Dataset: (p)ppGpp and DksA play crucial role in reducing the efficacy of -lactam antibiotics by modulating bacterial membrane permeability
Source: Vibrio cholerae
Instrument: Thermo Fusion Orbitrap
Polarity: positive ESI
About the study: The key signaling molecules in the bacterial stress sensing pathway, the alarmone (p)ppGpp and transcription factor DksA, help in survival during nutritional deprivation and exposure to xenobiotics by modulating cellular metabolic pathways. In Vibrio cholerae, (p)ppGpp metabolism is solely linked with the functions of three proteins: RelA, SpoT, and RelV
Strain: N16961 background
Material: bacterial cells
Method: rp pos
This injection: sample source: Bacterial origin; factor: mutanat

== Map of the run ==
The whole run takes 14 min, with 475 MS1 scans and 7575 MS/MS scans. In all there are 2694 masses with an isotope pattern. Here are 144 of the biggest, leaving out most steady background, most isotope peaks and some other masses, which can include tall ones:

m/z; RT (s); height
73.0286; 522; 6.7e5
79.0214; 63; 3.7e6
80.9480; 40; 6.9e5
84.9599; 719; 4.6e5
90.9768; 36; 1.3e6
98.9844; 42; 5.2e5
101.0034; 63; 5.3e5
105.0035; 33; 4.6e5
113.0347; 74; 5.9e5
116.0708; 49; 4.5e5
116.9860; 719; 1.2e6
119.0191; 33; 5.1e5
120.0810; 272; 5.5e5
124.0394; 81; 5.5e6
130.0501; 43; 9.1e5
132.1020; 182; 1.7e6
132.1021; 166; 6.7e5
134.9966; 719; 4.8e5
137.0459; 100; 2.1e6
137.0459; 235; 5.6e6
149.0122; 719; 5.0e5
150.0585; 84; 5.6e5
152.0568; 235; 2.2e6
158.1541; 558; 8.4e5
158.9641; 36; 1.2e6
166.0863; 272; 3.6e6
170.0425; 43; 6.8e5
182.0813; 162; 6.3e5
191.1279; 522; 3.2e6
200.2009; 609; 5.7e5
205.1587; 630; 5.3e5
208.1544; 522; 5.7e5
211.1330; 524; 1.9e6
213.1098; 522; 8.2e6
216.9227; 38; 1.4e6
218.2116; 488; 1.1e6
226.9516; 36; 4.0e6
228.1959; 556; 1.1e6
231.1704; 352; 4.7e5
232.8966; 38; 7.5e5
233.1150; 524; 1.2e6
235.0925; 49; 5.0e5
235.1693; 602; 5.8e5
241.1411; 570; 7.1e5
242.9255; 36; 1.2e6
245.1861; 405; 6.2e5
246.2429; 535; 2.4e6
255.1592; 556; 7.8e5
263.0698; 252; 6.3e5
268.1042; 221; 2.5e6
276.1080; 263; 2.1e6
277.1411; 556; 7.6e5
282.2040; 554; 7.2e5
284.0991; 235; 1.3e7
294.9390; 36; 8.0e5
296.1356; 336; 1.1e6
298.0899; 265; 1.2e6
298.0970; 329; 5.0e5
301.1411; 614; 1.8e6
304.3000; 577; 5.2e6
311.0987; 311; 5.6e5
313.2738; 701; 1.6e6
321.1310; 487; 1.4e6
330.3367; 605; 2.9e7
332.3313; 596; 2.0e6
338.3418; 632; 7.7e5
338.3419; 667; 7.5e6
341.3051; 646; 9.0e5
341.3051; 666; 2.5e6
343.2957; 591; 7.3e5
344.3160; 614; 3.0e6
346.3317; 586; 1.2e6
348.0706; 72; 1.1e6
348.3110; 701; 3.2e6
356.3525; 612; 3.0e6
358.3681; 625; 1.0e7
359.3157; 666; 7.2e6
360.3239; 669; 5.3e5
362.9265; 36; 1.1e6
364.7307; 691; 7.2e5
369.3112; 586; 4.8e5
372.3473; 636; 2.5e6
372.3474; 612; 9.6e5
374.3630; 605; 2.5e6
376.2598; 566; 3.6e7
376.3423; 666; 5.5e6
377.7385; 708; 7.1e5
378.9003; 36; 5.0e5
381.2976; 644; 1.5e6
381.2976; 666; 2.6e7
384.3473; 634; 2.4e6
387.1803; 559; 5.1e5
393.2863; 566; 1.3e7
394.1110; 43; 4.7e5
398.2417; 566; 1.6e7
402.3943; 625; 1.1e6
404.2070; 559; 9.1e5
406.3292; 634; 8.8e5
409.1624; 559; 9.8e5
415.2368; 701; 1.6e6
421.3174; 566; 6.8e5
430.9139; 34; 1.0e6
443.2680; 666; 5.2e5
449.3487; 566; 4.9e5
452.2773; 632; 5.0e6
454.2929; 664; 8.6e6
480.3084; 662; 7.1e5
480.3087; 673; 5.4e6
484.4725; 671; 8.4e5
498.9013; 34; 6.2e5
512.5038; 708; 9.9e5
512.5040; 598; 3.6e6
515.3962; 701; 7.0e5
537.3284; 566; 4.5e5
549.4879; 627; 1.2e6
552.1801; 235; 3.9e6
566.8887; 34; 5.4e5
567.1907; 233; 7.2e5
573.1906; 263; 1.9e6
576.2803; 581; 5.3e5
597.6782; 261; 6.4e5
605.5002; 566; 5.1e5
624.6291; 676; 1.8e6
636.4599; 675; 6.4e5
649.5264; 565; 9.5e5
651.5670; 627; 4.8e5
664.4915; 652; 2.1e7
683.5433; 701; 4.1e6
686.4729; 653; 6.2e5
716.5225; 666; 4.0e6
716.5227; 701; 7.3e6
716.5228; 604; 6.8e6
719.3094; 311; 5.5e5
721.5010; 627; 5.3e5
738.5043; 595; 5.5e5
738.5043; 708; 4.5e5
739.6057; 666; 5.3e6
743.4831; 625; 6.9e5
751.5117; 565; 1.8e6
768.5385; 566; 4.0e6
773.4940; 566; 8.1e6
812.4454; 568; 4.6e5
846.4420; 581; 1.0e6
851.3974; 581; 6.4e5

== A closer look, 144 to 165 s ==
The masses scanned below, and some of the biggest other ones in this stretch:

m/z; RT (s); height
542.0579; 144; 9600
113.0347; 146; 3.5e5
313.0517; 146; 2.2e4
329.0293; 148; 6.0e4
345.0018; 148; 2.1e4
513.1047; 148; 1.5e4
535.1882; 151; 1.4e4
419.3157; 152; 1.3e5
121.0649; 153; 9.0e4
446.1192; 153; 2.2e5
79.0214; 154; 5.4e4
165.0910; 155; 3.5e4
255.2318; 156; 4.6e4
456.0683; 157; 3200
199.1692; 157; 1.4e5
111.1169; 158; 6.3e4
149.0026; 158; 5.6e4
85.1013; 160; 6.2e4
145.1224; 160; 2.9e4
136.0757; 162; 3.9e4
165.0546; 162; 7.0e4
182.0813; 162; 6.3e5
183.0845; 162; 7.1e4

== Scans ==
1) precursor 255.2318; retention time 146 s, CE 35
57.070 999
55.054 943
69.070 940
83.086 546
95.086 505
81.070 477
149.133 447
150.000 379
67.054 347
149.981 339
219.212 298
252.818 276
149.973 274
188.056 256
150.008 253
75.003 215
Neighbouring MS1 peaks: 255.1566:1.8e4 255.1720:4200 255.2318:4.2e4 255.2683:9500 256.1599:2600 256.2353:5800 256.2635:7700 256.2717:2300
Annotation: Ion C16H31O2+, likely [M+H]+ of C16H30O2; structure open.
Peak assignments: 219.212 C16H27+ (loss of 2 H2O) | 95.086 C7H11+ | 83.086 C6H11+ | 81.070 C6H9+ | 69.070 C5H9+ | 67.054 C5H7+ | 57.070 C4H9+ | 55.054 C4H7+

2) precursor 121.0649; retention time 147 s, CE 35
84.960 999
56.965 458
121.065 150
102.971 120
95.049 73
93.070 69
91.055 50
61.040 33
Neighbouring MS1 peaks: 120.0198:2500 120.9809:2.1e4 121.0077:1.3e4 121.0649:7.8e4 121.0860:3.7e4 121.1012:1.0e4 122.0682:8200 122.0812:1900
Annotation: Ion formula probably C8H9O+. The call may need more than this one scan. Much of the strong signal is not assigned to this ion. The spectrum may be mixed.

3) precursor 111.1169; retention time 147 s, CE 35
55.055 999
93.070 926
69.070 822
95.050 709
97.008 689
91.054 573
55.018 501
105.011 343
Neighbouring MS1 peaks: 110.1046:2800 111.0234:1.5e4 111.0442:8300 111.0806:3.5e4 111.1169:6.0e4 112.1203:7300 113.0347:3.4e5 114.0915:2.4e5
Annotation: Ion formula C8H15+; adduct and structure open. Much of the strong signal is not assigned to this ion. The spectrum may be mixed.

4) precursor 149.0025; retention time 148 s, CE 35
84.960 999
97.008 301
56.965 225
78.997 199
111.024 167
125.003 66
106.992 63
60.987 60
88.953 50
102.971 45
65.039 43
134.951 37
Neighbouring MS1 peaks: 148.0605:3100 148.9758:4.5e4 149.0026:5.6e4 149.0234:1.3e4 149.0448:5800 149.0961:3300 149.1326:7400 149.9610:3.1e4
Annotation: Probably not a sample metabolite as such: calcium adduct ion, CaC5H5N2O+. The spectrum may be mixed.

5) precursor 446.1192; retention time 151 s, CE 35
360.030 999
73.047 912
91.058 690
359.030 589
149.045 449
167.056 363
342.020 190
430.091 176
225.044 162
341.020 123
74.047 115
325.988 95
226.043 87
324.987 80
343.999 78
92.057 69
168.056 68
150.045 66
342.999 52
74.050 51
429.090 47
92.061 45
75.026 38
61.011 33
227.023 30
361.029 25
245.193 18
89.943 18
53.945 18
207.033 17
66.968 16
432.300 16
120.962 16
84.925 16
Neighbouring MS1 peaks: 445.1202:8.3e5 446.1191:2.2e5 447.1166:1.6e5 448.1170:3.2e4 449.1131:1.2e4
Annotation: Likely siloxane background ion.

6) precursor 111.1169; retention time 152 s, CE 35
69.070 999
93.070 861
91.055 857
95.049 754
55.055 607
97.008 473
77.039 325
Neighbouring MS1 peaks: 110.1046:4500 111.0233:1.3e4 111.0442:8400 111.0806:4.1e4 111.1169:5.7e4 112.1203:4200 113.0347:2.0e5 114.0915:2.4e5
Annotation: Ion formula C8H15+; adduct and structure open. The spectrum may be mixed.

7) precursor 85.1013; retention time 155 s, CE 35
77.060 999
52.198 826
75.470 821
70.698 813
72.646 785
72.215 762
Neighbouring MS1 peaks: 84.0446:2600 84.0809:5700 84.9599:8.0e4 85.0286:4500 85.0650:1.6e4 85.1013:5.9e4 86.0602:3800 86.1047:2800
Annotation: Ion formula probably C6H13+. A better scan would help confirm this. Much of the strong signal is not assigned to this ion. The spectrum may be mixed.

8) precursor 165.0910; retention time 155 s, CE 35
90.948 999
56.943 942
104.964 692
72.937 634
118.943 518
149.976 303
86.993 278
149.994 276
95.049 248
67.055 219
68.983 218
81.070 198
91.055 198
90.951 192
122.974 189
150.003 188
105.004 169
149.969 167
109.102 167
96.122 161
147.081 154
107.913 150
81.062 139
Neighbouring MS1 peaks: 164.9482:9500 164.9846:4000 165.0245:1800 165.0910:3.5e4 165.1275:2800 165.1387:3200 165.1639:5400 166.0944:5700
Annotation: Ion formula probably C10H13O2+. Much of the strong signal is not assigned to this ion.

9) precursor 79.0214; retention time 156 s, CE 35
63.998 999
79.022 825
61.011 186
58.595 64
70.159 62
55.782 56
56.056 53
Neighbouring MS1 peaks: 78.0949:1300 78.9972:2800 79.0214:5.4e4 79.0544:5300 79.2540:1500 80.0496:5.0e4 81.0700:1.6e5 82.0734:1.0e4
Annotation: Ion C2H7OS+, likely [M+H]+ of C2H6OS; structure open.
Chance of each structure for C2H6OS [M+H]+: Dimethyl sulfoxide, C[S+](C)[O-] 0.34 | 2-Mercaptoethanol, OCCS 0.09 | 1-sulfanylethanol, CC(O)S 0.04 | none of these 0.53
Peak assignments: 79.022 C2H7OS+ (precursor) | 61.011 C2H5S+ (loss of H2O)

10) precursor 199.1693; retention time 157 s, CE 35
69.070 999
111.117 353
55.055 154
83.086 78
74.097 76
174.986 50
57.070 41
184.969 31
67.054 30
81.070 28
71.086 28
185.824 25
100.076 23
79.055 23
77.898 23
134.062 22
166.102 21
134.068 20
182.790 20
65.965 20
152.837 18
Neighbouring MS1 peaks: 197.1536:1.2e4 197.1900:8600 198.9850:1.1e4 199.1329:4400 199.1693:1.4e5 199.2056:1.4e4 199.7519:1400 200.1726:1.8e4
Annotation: Ion C12H23O2+, likely [M+H]+ of C12H22O2; structure open.
Peak assignments: 111.117 C8H15+ (loss of C4H8O2) | 83.086 C6H11+ | 69.070 C5H9+ | 57.070 C4H9+ | 55.055 C4H7+

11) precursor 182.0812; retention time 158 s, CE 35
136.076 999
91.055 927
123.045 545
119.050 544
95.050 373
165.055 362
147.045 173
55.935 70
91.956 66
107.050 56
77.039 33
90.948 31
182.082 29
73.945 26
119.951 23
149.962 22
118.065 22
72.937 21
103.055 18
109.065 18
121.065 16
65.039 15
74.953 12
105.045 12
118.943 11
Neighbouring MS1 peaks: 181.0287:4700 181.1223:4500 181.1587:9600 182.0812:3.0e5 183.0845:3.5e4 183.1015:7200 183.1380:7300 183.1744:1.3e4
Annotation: [M+H]+ of Tyrosine (C9H11NO3); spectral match. NC(Cc1ccc(O)cc1)C(=O)O. Belongs to Carboxylic acids and derivatives.
Peak assignments: 182.082 C9H12NO3+ (precursor) | 165.055 C9H9O3+ (loss of NH3) | 147.045 C9H7O2+ (loss of H2O + NH3) | 136.076 C8H10NO+ tyrosine immonium | 123.045 C7H7O2+ (loss of C2H5NO) | 121.065 C8H9O+ (loss of CH3NO2) | 119.050 C8H7O+ (loss of CH5NO2) | 118.065 C8H8N+ (loss of CH2O2 + H2O) | 109.065 C7H9O+ (loss of C2H3NO2) | 107.050 C7H7O+ hydroxybenzyl | 103.055 C8H7+ (loss of CH5NO3) | 95.050 C6H7O+ (loss of C3H5NO2) | 91.055 C7H7+ benzyl/tropylium | 77.039 C6H5+ phenyl | 65.039 C5H5+

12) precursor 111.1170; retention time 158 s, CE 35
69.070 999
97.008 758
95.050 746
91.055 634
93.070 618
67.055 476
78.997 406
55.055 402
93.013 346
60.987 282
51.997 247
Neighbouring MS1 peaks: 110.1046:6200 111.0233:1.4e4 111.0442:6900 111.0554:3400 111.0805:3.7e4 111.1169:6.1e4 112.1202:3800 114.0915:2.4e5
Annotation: Ion formula C8H15+; adduct and structure open. Much of the strong signal is not assigned to this ion. The spectrum may be mixed.

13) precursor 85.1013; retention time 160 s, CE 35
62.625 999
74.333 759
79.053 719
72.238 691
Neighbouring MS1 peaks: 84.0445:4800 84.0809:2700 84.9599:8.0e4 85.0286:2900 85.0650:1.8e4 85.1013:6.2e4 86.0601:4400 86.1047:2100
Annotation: Ion formula probably C6H13+. A better scan would help confirm this. Much of the strong signal is not assigned to this ion. The spectrum may be mixed.

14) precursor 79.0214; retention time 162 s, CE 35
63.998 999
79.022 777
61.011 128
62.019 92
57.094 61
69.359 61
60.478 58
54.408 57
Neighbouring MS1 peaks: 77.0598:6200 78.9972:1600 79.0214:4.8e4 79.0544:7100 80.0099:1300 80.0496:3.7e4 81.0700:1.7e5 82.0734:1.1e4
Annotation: C2H6OS, seen as [M+H]+; assigned to Dimethyl sulfoxide, C[S+](C)[O-].
Chance of each structure for C2H6OS [M+H]+: Dimethyl sulfoxide, C[S+](C)[O-] 0.90 | none of these 0.10
Peak assignments: 79.022 C2H7OS+ (precursor) | 61.011 C2H5S+ (loss of H2O)

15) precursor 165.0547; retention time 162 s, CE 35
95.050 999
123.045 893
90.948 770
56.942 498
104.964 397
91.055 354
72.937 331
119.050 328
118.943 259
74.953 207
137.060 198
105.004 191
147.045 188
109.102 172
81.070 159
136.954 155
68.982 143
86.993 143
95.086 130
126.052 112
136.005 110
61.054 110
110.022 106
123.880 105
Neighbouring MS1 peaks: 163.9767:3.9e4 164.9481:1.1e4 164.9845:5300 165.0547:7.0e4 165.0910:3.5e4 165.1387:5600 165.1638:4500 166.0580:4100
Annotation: Appears at about the same time as scan 11, and the two masses fit one molecule, C9H11NO3, as [M+H]+ there and [M+H-NH3]+ here. So this ion is probably C9H9O3+.

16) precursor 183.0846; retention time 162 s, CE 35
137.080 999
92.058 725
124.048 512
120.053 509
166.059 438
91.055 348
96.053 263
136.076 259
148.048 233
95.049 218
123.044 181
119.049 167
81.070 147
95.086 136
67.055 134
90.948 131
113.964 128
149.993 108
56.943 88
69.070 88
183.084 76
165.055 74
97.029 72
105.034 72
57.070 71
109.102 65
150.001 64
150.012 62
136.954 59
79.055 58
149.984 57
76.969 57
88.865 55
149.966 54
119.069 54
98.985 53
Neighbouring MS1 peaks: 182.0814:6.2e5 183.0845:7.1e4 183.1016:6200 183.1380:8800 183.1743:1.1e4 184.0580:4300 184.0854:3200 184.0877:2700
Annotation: Ion formula C9H12NO3+; adduct and structure open. What was isolated is the M+1 isotope of that ion.

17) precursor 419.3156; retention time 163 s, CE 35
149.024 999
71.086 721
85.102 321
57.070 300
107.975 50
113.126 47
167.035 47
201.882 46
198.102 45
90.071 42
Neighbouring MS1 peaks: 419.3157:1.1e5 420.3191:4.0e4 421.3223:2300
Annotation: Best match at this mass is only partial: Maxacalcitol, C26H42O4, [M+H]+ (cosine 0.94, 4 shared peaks). Tentative formulas, best first: C26H43O4+ 0.89. Top candidate: [M+H]+ of C26H42O4. If C26H43O4+: fragment formulas: 167.035 C8H7O4+, 149.024 C8H5O3+, 85.102 C6H13+, 71.086 C5H11+, 57.070 C4H9+.

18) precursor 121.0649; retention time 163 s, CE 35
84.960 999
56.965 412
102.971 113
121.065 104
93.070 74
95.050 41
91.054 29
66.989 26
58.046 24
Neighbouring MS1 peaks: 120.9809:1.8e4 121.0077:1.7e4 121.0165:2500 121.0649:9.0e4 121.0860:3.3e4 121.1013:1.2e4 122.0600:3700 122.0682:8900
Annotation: Ion formula probably C8H9O+. The call may need more than this one scan. Much of the strong signal is not assigned to this ion.

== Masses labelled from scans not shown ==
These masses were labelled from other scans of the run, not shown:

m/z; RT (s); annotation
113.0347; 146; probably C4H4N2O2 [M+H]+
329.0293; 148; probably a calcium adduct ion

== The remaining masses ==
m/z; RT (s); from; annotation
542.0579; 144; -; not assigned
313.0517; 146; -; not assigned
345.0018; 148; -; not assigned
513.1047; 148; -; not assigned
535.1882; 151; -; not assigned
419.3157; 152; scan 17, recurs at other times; not assigned (perhaps background, or a peak's tail)
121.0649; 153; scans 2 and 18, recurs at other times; tentatively C8H9O+ (the spectrum may be mixed) (perhaps background, or a peak's tail)
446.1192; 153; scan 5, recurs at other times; probably a siloxane background ion (perhaps background, or a peak's tail)
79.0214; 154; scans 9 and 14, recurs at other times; Dimethyl sulfoxide, C2H6OS [M+H]+, usually a lab contaminant (perhaps background, or a peak's tail)
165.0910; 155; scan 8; tentatively C10H13O2+ (the spectrum may be mixed)
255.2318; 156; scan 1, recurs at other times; probably C16H30O2 [M+H]+ (perhaps background, or a peak's tail)
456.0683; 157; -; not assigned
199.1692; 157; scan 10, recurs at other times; probably C12H22O2 [M+H]+ (perhaps background, or a peak's tail)
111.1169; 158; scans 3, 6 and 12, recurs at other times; probably C8H15+ (the spectrum may be mixed) (perhaps background, or a peak's tail)
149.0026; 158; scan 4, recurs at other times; probably a calcium adduct ion (perhaps background, or a peak's tail)
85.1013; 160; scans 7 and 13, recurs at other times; tentatively C6H13+ (the spectrum may be mixed) (perhaps background, or a peak's tail)
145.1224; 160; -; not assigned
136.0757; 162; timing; probably an in-source fragment of the molecule that gives 182.0813 (putatively Tyrosine)
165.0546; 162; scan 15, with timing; probably [M+H-NH3]+ of the molecule that gives 182.0813 (putatively Tyrosine)
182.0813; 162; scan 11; putatively Tyrosine, C9H11NO3 [M+H]+
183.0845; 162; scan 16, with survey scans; probably an isotope peak of 182.0813

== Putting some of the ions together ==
- At 162 s, 3 masses probably come from one molecule, putatively Tyrosine (C9H11NO3): 182.0813 [M+H]+, 165.0546 [M+H-NH3]+ and 136.0757 fragment.